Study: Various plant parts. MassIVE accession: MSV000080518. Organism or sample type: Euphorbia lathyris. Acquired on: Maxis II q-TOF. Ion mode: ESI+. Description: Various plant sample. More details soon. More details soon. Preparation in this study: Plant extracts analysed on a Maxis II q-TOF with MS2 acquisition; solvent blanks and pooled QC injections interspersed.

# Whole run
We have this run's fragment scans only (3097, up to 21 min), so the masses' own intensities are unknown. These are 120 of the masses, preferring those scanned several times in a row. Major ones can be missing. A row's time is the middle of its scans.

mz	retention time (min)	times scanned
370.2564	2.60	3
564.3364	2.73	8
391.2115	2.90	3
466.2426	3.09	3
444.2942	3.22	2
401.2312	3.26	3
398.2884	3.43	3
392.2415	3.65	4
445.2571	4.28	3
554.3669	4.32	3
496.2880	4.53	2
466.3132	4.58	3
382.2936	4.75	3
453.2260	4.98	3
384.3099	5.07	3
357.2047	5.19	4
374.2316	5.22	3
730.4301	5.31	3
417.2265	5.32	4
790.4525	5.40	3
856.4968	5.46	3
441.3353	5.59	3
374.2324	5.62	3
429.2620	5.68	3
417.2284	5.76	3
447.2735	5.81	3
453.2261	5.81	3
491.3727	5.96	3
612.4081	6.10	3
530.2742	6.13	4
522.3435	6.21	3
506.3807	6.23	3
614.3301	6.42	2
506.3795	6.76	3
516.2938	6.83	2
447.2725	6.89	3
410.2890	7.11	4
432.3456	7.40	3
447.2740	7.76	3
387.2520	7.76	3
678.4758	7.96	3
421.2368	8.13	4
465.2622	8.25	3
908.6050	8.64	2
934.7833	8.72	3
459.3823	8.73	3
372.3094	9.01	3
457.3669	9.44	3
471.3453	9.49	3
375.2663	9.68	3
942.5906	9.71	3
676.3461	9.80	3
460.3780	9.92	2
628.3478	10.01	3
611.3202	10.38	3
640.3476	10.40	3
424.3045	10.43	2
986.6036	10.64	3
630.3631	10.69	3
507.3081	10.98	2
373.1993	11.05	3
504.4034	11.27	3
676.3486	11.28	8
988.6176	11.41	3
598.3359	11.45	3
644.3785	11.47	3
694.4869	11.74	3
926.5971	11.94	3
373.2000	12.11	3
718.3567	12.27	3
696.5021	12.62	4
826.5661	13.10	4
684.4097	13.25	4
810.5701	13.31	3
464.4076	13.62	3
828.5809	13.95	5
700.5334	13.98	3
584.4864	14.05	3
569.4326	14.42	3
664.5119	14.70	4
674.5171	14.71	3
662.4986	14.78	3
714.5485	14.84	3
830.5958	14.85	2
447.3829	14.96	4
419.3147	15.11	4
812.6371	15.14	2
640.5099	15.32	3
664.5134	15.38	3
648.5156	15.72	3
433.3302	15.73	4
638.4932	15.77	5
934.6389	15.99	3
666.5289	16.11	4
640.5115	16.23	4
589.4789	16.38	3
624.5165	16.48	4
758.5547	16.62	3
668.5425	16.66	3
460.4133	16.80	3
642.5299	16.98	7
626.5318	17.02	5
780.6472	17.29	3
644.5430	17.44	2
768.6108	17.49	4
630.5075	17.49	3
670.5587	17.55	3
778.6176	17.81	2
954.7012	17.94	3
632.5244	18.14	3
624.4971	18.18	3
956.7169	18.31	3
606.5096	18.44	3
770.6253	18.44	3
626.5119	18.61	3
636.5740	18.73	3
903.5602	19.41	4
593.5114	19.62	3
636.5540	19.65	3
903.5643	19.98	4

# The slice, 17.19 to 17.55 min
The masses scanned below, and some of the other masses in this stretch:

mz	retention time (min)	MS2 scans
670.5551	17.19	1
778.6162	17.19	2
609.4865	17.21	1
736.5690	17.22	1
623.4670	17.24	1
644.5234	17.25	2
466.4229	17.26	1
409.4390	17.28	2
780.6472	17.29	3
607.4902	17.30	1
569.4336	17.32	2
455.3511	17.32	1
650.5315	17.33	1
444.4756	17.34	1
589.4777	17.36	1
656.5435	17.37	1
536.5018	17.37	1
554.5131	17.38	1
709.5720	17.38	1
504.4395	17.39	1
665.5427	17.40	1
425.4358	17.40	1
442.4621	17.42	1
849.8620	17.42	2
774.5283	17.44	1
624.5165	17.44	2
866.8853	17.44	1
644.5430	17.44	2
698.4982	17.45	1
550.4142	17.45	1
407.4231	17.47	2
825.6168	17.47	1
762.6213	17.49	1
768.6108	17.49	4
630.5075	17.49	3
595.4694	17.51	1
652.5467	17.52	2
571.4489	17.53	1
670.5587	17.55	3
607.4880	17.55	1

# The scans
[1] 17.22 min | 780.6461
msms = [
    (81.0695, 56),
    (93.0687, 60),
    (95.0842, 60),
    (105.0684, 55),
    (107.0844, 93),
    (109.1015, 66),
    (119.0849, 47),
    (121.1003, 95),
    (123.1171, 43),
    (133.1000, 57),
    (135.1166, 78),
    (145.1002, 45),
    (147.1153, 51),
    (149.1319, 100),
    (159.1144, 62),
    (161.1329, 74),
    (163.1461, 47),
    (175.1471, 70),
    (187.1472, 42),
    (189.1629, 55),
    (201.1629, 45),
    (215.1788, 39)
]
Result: Ion C50H86NO5+, likely [M+NH4]+ of C50H82O5; structure open. (p = 0.83).
Peak formulas, by exact mass:
81.0695 C6H9+
93.0687 C7H9+
95.0842 C7H11+
105.0684 C8H9+
107.0844 C8H11+
109.1015 C8H13+
119.0849 C9H11+
123.1171 C9H15+
135.1166 C10H15+
145.1002 C11H13+
147.1153 C11H15+
175.1471 C13H19+
187.1472 C14H19+
189.1629 C14H21+
201.1629 C15H21+
215.1788 C16H23+

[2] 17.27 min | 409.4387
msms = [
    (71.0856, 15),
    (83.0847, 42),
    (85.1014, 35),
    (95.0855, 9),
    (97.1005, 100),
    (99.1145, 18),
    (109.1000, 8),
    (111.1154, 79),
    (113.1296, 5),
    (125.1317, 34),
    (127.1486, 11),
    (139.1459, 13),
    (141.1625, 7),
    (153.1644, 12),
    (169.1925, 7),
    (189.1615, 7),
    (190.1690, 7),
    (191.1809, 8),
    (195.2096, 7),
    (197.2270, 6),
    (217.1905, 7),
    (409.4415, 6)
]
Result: Ion C28H57O+, likely [M+H]+ of C28H56O; structure open. (p = 0.90).
Peak formulas, by exact mass:
71.0856 C5H11+
83.0847 C6H11+
85.1014 C6H13+
95.0855 C7H11+
97.1005 C7H13+
109.1000 C8H13+
111.1154 C8H15+
125.1317 C9H17+
141.1625 C10H21+
195.2096 C14H27+
409.4415 C28H57O+ (precursor)

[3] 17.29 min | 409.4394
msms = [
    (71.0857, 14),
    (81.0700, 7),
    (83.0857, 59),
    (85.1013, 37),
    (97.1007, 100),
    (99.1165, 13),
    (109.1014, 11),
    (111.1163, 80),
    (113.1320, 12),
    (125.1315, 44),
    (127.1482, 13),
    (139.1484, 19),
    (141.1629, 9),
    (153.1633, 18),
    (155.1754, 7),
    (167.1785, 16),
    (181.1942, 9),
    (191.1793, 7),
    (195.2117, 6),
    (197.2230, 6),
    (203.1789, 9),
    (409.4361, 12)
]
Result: The ion is C28H57O+. (p = 0.96).
Peak formulas, by exact mass:
71.0857 C5H11+
81.0700 C6H9+
83.0857 C6H11+
85.1013 C6H13+
97.1007 C7H13+
99.1165 C7H15+
109.1014 C8H13+
111.1163 C8H15+
113.1320 C8H17+
125.1315 C9H17+
127.1482 C9H19+
141.1629 C10H21+
153.1633 C11H21+
167.1785 C12H23+
181.1942 C13H25+
409.4361 C28H57O+ (precursor)

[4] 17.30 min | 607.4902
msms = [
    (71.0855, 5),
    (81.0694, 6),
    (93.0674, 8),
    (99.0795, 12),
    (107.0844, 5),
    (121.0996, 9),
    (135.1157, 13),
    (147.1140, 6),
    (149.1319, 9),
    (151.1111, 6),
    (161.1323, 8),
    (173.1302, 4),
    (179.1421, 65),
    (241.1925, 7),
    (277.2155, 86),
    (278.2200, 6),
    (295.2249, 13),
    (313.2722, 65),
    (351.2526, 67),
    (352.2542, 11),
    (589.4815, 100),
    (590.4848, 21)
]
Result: Tentative composition C37H67O6+.
Peak formulas, by exact mass:
71.0855 C5H11+
81.0694 C6H9+
99.0795 C6H11O+
107.0844 C8H11+
135.1157 C10H15+
151.1111 C10H15O+
179.1421 C12H19O+
241.1925 C18H25+
277.2155 C18H29O2+
295.2249 C18H31O3+
313.2722 C19H37O3+
351.2526 C21H35O4+
589.4815 C37H65O5+

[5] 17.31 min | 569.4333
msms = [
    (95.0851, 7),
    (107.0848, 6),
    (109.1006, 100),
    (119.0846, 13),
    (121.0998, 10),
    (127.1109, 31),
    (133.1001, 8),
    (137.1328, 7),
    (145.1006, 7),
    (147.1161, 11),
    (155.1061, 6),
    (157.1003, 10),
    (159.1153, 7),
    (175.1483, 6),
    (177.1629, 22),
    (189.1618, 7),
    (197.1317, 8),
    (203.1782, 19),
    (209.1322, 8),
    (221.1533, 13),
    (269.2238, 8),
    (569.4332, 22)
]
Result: Ion C40H57O2+, likely [M+H]+ of C40H56O2; structure open. (p = 0.92). Class: Prenol lipids.
Peak formulas, by exact mass:
95.0851 C7H11+
107.0848 C8H11+
109.1006 C8H13+
119.0846 C9H11+
127.1109 C8H15O+
145.1006 C11H13+
147.1161 C11H15+
155.1061 C9H15O2+
157.1003 C12H13+
159.1153 C12H15+
175.1483 C13H19+
177.1629 C13H21+
189.1618 C14H21+
197.1317 C15H17+
203.1782 C15H23+
209.1322 C16H17+
221.1533 C14H21O2+
269.2238 C20H29+
569.4332 C40H57O2+ (precursor)

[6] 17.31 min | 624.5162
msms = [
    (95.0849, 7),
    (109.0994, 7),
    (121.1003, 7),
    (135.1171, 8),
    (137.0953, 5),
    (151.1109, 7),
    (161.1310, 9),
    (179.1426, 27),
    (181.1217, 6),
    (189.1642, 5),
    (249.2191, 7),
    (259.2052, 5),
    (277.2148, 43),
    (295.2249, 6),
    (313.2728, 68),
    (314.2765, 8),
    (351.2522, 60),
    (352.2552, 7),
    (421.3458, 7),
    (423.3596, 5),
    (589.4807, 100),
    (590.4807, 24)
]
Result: Ion C37H70NO6+, likely [M+NH4]+ of C37H66O6; structure open. (p = 0.99). Class: Glycerolipids.
Peak formulas, by exact mass:
95.0849 C7H11+
135.1171 C10H15+
137.0953 C9H13O+
151.1109 C10H15O+
179.1426 C12H19O+
181.1217 C11H17O2+
249.2191 C17H29O+
259.2052 C18H27O+
277.2148 C18H29O2+
295.2249 C18H31O3+
313.2728 C19H37O3+
351.2522 C21H35O4+
589.4807 C37H65O5+

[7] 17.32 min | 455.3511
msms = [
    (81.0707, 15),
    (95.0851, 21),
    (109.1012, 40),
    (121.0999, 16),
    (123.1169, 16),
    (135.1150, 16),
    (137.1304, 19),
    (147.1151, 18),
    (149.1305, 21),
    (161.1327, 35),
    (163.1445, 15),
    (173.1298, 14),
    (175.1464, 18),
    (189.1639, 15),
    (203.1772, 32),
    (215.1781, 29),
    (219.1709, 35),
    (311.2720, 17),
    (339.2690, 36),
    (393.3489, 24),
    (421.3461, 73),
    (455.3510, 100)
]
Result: The ion is C30H47O3+. (p = 0.99).
Peak formulas, by exact mass:
95.0851 C7H11+
109.1012 C8H13+
123.1169 C9H15+
135.1150 C10H15+
147.1151 C11H15+
175.1464 C13H19+
189.1639 C14H21+
203.1772 C15H23+
215.1781 C16H23+
311.2720 C23H35+
393.3489 C29H45+
455.3510 C30H47O3+ (precursor)

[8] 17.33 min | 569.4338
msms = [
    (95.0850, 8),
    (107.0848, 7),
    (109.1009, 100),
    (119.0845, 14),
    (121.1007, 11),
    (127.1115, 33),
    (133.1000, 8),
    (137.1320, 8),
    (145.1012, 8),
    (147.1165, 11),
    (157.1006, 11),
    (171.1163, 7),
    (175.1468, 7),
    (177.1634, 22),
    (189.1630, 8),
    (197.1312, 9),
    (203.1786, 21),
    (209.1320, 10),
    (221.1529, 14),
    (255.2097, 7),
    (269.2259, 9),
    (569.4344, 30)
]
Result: Ion C40H57O2+, likely [M+H]+ of C40H56O2; structure open. (p = 0.90). Class: Prenol lipids.
Peak formulas, by exact mass:
95.0850 C7H11+
107.0848 C8H11+
109.1009 C8H13+
119.0845 C9H11+
127.1115 C8H15O+
137.1320 C10H17+
145.1012 C11H13+
147.1165 C11H15+
157.1006 C12H13+
171.1163 C13H15+
175.1468 C13H19+
177.1634 C13H21+
189.1630 C14H21+
197.1312 C15H17+
203.1786 C15H23+
209.1320 C16H17+
221.1529 C14H21O2+
255.2097 C19H27+
269.2259 C20H29+
569.4344 C40H57O2+ (precursor)

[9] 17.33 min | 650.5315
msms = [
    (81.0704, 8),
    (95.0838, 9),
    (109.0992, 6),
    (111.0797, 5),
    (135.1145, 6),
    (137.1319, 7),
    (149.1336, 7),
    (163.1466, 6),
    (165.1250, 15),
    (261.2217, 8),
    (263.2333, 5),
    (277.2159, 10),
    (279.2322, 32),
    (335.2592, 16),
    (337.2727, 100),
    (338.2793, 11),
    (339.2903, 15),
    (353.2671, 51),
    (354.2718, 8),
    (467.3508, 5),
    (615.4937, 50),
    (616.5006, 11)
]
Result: Ion C39H72NO6+, likely [M+NH4]+ of C39H68O6; structure open. (p = 0.96). Class: Glycerolipids.
Peak formulas, by exact mass:
81.0704 C6H9+
111.0797 C7H11O+
137.1319 C10H17+
163.1466 C12H19+
277.2159 C18H29O2+
335.2592 C24H33N+•
337.2727 C21H37O3+
339.2903 C24H37N+•
353.2671 C21H37O4+
615.4937 C39H67O5+
616.5006 C39H68O5+•

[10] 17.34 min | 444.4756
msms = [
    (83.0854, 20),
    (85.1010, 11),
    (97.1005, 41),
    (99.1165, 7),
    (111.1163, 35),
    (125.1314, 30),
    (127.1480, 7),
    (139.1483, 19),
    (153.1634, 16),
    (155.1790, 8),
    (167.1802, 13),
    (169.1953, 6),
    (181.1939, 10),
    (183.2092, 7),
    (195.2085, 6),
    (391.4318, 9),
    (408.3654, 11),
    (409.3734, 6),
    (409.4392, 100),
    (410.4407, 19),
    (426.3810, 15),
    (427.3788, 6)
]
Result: Ion C28H62NO2+, likely [M+NH4]+ of C28H58O2; structure open. (p = 0.93). Class: Fatty Acyls.
Peak formulas, by exact mass:
83.0854 C6H11+
85.1010 C6H13+
97.1005 C7H13+
99.1165 C7H15+
111.1163 C8H15+
125.1314 C9H17+
127.1480 C9H19+
139.1483 C10H19+
153.1634 C11H21+
155.1790 C11H23+
181.1939 C13H25+
183.2092 C13H27+
195.2085 C14H27+
409.4392 C28H57O+

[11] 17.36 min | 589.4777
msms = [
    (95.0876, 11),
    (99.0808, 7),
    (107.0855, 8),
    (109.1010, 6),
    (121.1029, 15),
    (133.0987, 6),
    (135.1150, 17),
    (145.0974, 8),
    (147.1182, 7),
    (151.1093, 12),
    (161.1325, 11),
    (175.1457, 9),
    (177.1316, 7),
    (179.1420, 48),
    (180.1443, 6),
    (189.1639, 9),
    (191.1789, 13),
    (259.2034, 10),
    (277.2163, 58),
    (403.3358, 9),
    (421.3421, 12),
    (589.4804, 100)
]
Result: Elutes with scan 6, and together they fit one molecule, C37H66O6, as [M+NH4]+ there and [M+H-H2O]+ here. The ion is then C37H65O5+.
Peak formulas, by exact mass:
99.0808 C6H11O+
107.0855 C8H11+
109.1010 C8H13+
135.1150 C10H15+
179.1420 C12H19O+
189.1639 C14H21+
191.1789 C14H23+
259.2034 C18H27O+
277.2163 C18H29O2+
589.4804 C37H65O5+ (precursor)

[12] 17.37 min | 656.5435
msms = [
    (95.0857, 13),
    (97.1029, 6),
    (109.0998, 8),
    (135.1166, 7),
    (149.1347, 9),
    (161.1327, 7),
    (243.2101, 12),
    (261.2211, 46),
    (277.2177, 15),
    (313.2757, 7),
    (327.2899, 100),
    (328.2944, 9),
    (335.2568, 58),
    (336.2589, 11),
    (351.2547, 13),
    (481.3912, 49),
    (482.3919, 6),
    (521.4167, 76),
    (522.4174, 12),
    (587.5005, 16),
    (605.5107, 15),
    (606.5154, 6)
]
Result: The ion is C38H74NO7+. (p = 0.94).
Peak formulas, by exact mass:
95.0857 C7H11+
109.0998 C8H13+
135.1166 C10H15+
243.2101 C18H27+
261.2211 C18H29O+
327.2899 C23H37N+•
335.2568 C21H35O3+
351.2547 C24H33NO+•

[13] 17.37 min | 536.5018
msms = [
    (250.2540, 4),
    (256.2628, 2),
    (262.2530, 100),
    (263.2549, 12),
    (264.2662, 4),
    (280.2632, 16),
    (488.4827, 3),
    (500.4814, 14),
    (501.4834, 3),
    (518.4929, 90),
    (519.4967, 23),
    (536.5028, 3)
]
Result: The ion is C34H66NO3+. (p = 1.00). Class: Sphingolipids.
Peak formulas, by exact mass:
262.2530 C18H32N+
280.2632 C18H34NO+
500.4814 C34H62NO+
518.4929 C34H64NO2+
536.5028 C34H66NO3+ (precursor)

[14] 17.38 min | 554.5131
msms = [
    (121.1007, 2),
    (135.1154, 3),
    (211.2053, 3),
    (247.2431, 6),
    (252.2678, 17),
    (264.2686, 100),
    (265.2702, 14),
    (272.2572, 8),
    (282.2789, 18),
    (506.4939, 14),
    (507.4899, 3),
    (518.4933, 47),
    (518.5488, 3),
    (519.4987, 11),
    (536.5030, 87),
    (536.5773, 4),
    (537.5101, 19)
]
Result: A weak lead: Cer 34:1;O3, C34H67NO4, [M+H]+. (p = 0.50).
Peak formulas, by exact mass:
252.2678 C17H34N+
264.2686 C18H34N+
272.2572 C16H34NO2+
282.2789 C18H36NO+
518.4933 C34H64NO2+
536.5030 C34H66NO3+

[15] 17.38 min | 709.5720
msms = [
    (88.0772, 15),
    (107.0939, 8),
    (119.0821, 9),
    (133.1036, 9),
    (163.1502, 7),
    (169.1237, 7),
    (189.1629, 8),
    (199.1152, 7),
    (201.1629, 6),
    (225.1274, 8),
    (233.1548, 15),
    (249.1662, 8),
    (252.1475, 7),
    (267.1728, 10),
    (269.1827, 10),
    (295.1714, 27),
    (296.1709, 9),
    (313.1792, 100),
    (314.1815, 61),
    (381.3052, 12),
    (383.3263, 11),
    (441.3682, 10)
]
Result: Tentative composition C44H78NaO5+. Another ion of the same compound would help confirm this. (p = 0.70).
Peak formulas, by exact mass:
189.1629 C14H21+
201.1629 C15H21+
225.1274 C16H17O+
267.1728 C19H23O+
313.1792 C20H25O3+
314.1815 C18H27NaO3+•

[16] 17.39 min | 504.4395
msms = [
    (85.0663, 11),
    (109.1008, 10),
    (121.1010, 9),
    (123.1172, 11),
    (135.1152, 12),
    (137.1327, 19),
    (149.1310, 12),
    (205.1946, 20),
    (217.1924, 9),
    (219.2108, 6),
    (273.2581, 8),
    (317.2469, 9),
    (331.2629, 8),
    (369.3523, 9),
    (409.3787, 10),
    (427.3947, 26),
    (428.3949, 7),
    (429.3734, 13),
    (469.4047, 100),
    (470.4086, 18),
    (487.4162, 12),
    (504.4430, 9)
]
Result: Tentative composition C32H58NO3+. Another ion of the same compound would help confirm this.

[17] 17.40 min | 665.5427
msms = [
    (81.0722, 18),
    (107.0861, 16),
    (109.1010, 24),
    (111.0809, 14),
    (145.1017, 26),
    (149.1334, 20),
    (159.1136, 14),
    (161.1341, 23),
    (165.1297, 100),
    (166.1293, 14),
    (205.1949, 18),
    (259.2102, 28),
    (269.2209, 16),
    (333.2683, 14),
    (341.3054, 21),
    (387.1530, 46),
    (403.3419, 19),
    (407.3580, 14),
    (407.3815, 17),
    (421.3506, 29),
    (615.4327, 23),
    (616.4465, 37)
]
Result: By mass alone: 109.1010 C8H13+.

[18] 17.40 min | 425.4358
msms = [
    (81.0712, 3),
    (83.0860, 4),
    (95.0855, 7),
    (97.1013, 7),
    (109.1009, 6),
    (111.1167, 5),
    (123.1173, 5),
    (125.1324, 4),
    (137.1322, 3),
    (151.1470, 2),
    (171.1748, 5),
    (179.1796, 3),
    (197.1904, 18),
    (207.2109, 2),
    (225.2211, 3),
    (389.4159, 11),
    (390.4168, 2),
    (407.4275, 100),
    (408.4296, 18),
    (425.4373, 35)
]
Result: Precursor loses 2 H2O to 389.4159. By mass alone: 109.1009 C8H13+, 97.1013 C7H13+, 95.0855 C7H11+.

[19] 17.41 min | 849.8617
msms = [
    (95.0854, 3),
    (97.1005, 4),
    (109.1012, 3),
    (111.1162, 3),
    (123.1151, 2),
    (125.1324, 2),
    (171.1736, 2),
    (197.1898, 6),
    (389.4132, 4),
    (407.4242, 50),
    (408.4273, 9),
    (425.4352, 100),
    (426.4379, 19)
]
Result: Tentative composition C56H113O4+. Another ion of the same compound would help confirm this. (p = 0.77).
Peak formulas, by exact mass:
97.1005 C7H13+
197.1898 C13H25O+
389.4132 C28H53+
407.4242 C28H55O+
425.4352 C28H57O2+

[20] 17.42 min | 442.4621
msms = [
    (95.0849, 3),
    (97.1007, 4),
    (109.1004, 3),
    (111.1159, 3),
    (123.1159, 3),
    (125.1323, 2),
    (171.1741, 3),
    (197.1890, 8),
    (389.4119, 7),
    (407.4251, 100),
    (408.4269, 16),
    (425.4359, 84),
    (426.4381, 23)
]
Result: Ion C28H60NO2+, likely [M+NH4]+ of C28H56O2; structure open.

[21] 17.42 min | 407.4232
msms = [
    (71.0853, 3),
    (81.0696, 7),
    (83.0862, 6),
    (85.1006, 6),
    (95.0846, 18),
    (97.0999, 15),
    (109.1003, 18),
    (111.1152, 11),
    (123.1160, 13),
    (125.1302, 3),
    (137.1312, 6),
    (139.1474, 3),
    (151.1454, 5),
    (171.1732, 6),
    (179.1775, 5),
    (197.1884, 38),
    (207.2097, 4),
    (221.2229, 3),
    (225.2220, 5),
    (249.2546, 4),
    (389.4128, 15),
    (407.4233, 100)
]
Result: Elutes with scan 20, and the two masses fit one molecule, C28H56O2, as [M+NH4]+ there and [M+H-H2O]+ here. That would make the ion C28H55O+.
Peak formulas, by exact mass:
71.0853 C5H11+
81.0696 C6H9+
85.1006 C6H13+
95.0846 C7H11+
97.0999 C7H13+
109.1003 C8H13+
111.1152 C8H15+
123.1160 C9H15+
137.1312 C10H17+
139.1474 C10H19+
171.1732 C11H23O+
179.1775 C13H23+
197.1884 C13H25O+
207.2097 C15H27+
249.2546 C18H33+
389.4128 C28H53+
407.4233 C28H55O+ (precursor)

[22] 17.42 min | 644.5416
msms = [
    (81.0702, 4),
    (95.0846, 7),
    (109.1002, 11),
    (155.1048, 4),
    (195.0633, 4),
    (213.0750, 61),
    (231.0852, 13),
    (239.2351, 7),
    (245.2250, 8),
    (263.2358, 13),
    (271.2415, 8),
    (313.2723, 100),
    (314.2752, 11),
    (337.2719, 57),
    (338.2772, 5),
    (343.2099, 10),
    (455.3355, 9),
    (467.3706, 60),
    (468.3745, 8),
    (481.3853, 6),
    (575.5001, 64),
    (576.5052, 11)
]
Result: Tentative composition C37H74NO7+.
Peak formulas, by exact mass:
95.0846 C7H11+
109.1002 C8H13+
213.0750 C10H13O5+
231.0852 C10H15O6+
239.2351 C16H31O+
245.2250 C18H29+
263.2358 C18H31O+
271.2415 C20H31+
313.2723 C19H37O3+
337.2719 C21H37O3+
343.2099 C18H31O6+

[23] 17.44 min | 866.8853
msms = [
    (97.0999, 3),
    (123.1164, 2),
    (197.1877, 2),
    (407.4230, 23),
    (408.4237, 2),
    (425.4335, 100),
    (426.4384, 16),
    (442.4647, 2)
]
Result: Comes out with scan 20, and together they fit one molecule, C28H56O2, as [M+NH4]+ there and [2M+NH4]+ here. The ion is then C56H116NO4+.
Peak formulas, by exact mass:
407.4230 C28H55O+
425.4335 C28H57O2+

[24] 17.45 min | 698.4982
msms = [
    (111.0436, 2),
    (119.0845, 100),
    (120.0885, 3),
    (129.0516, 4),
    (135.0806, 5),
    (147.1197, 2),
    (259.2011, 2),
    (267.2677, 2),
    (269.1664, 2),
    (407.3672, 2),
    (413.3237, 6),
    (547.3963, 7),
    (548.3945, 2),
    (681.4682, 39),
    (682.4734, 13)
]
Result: Ion C42H68NO7+, likely [M+NH4]+ of C42H64O7; structure open. (p = 0.70).
Chance of each structure for C42H64O7 [M+NH4]+:
CCCCCCCCCCCCCCCCCC(=O)OCC(O)C1OC(c2ccc(C)c(C)c2)OC2COC(c3ccc(C)c(C)c3)OC21: 27%
none of these: 73%
Peak formulas, by exact mass:
119.0845 C9H11+
135.0806 C9H11O+
413.3237 C24H45O5+
547.3963 C33H55O6+
681.4682 C42H65O7+

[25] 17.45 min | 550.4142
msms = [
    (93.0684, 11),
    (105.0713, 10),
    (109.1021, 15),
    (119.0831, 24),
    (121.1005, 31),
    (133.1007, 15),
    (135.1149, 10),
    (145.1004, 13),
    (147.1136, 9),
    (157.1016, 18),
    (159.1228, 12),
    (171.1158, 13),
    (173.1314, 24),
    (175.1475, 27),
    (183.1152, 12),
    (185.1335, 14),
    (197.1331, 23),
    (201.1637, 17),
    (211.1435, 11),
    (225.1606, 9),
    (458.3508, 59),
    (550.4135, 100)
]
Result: By mass alone: 173.1314 C13H17+, 171.1158 C13H15+, 145.1004 C11H13+.

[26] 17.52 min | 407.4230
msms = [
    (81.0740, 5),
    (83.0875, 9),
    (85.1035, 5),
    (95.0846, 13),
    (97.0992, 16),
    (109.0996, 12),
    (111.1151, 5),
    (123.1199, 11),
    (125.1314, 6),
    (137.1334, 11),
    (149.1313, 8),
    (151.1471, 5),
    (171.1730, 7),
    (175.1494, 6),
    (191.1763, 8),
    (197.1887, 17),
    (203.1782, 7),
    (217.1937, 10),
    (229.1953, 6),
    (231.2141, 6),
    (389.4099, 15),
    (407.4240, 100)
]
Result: Elutes with scan 20, and the two masses fit one molecule, C28H56O2, as [M+NH4]+ there and [M+H-H2O]+ here. That would make the ion C28H55O+.

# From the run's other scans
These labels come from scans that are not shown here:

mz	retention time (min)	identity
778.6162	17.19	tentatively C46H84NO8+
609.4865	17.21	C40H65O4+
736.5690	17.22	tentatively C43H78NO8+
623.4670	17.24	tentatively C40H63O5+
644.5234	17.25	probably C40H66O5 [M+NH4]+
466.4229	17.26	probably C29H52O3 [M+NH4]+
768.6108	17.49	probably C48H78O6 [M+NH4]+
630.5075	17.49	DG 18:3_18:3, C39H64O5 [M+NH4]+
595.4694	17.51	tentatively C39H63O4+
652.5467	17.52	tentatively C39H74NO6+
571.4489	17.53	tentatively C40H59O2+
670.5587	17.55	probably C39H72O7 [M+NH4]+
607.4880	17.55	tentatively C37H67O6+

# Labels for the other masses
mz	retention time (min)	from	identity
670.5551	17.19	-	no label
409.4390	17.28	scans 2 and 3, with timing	probably [M+H-H2O]+ of the molecule that gives 444.4756 (C28H58O2)
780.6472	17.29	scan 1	probably C50H82O5 [M+NH4]+
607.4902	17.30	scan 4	tentatively C37H67O6+
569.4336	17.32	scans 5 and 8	probably C40H56O2 [M+H]+
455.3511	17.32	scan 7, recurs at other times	C30H47O3+ (perhaps background, or a peak's tail)
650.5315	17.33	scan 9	probably C39H68O6 [M+NH4]+
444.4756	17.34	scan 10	probably C28H58O2 [M+NH4]+
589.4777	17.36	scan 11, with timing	probably [M+H-H2O]+ of the molecule that gives 624.5165 (C37H66O6)
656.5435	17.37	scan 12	C38H74NO7+
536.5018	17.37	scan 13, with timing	probably [M+H-H2O]+ of the molecule that gives 554.5131 (tentatively Cer 34:1;O3)
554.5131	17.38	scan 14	tentatively Cer 34:1;O3, C34H67NO4 [M+H]+
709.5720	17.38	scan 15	tentatively C44H78NaO5+
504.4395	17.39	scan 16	tentatively C32H58NO3+
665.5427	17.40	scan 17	no label
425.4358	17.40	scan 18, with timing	probably [M+H]+ of the molecule that gives 442.4621 (C28H56O2)
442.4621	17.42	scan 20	probably C28H56O2 [M+NH4]+
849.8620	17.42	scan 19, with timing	probably [2M+H]+ of the molecule that gives 442.4621 (C28H56O2)
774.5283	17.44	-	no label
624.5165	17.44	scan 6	probably C37H66O6 [M+NH4]+
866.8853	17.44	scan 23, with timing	probably [2M+NH4]+ of the molecule that gives 442.4621 (C28H56O2)
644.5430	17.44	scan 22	tentatively C37H74NO7+
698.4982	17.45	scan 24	probably C42H64O7 [M+NH4]+
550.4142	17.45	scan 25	no label
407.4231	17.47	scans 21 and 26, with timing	probably [M+H-H2O]+ of the molecule that gives 442.4621 (C28H56O2)
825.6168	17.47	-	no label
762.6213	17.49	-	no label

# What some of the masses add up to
- At 17.34 min, 2 masses probably come from one molecule, C28H58O2: 444.4756 [M+NH4]+ and 409.4390 [M+H-H2O]+.
- At 17.38 min, 2 masses probably come from one molecule, tentatively Cer 34:1;O3 (C34H67NO4): 554.5131 [M+H]+ and 536.5018 [M+H-H2O]+.
- At 17.42 min, 5 masses probably come from one molecule, C28H56O2: 442.4621 [M+NH4]+, 425.4358 [M+H]+, 407.4231 [M+H-H2O]+, 849.8620 [2M+H]+ and 866.8853 [2M+NH4]+.
- At 17.44 min, 2 masses probably come from one molecule, C37H66O6: 624.5165 [M+NH4]+ and 589.4777 [M+H-H2O]+.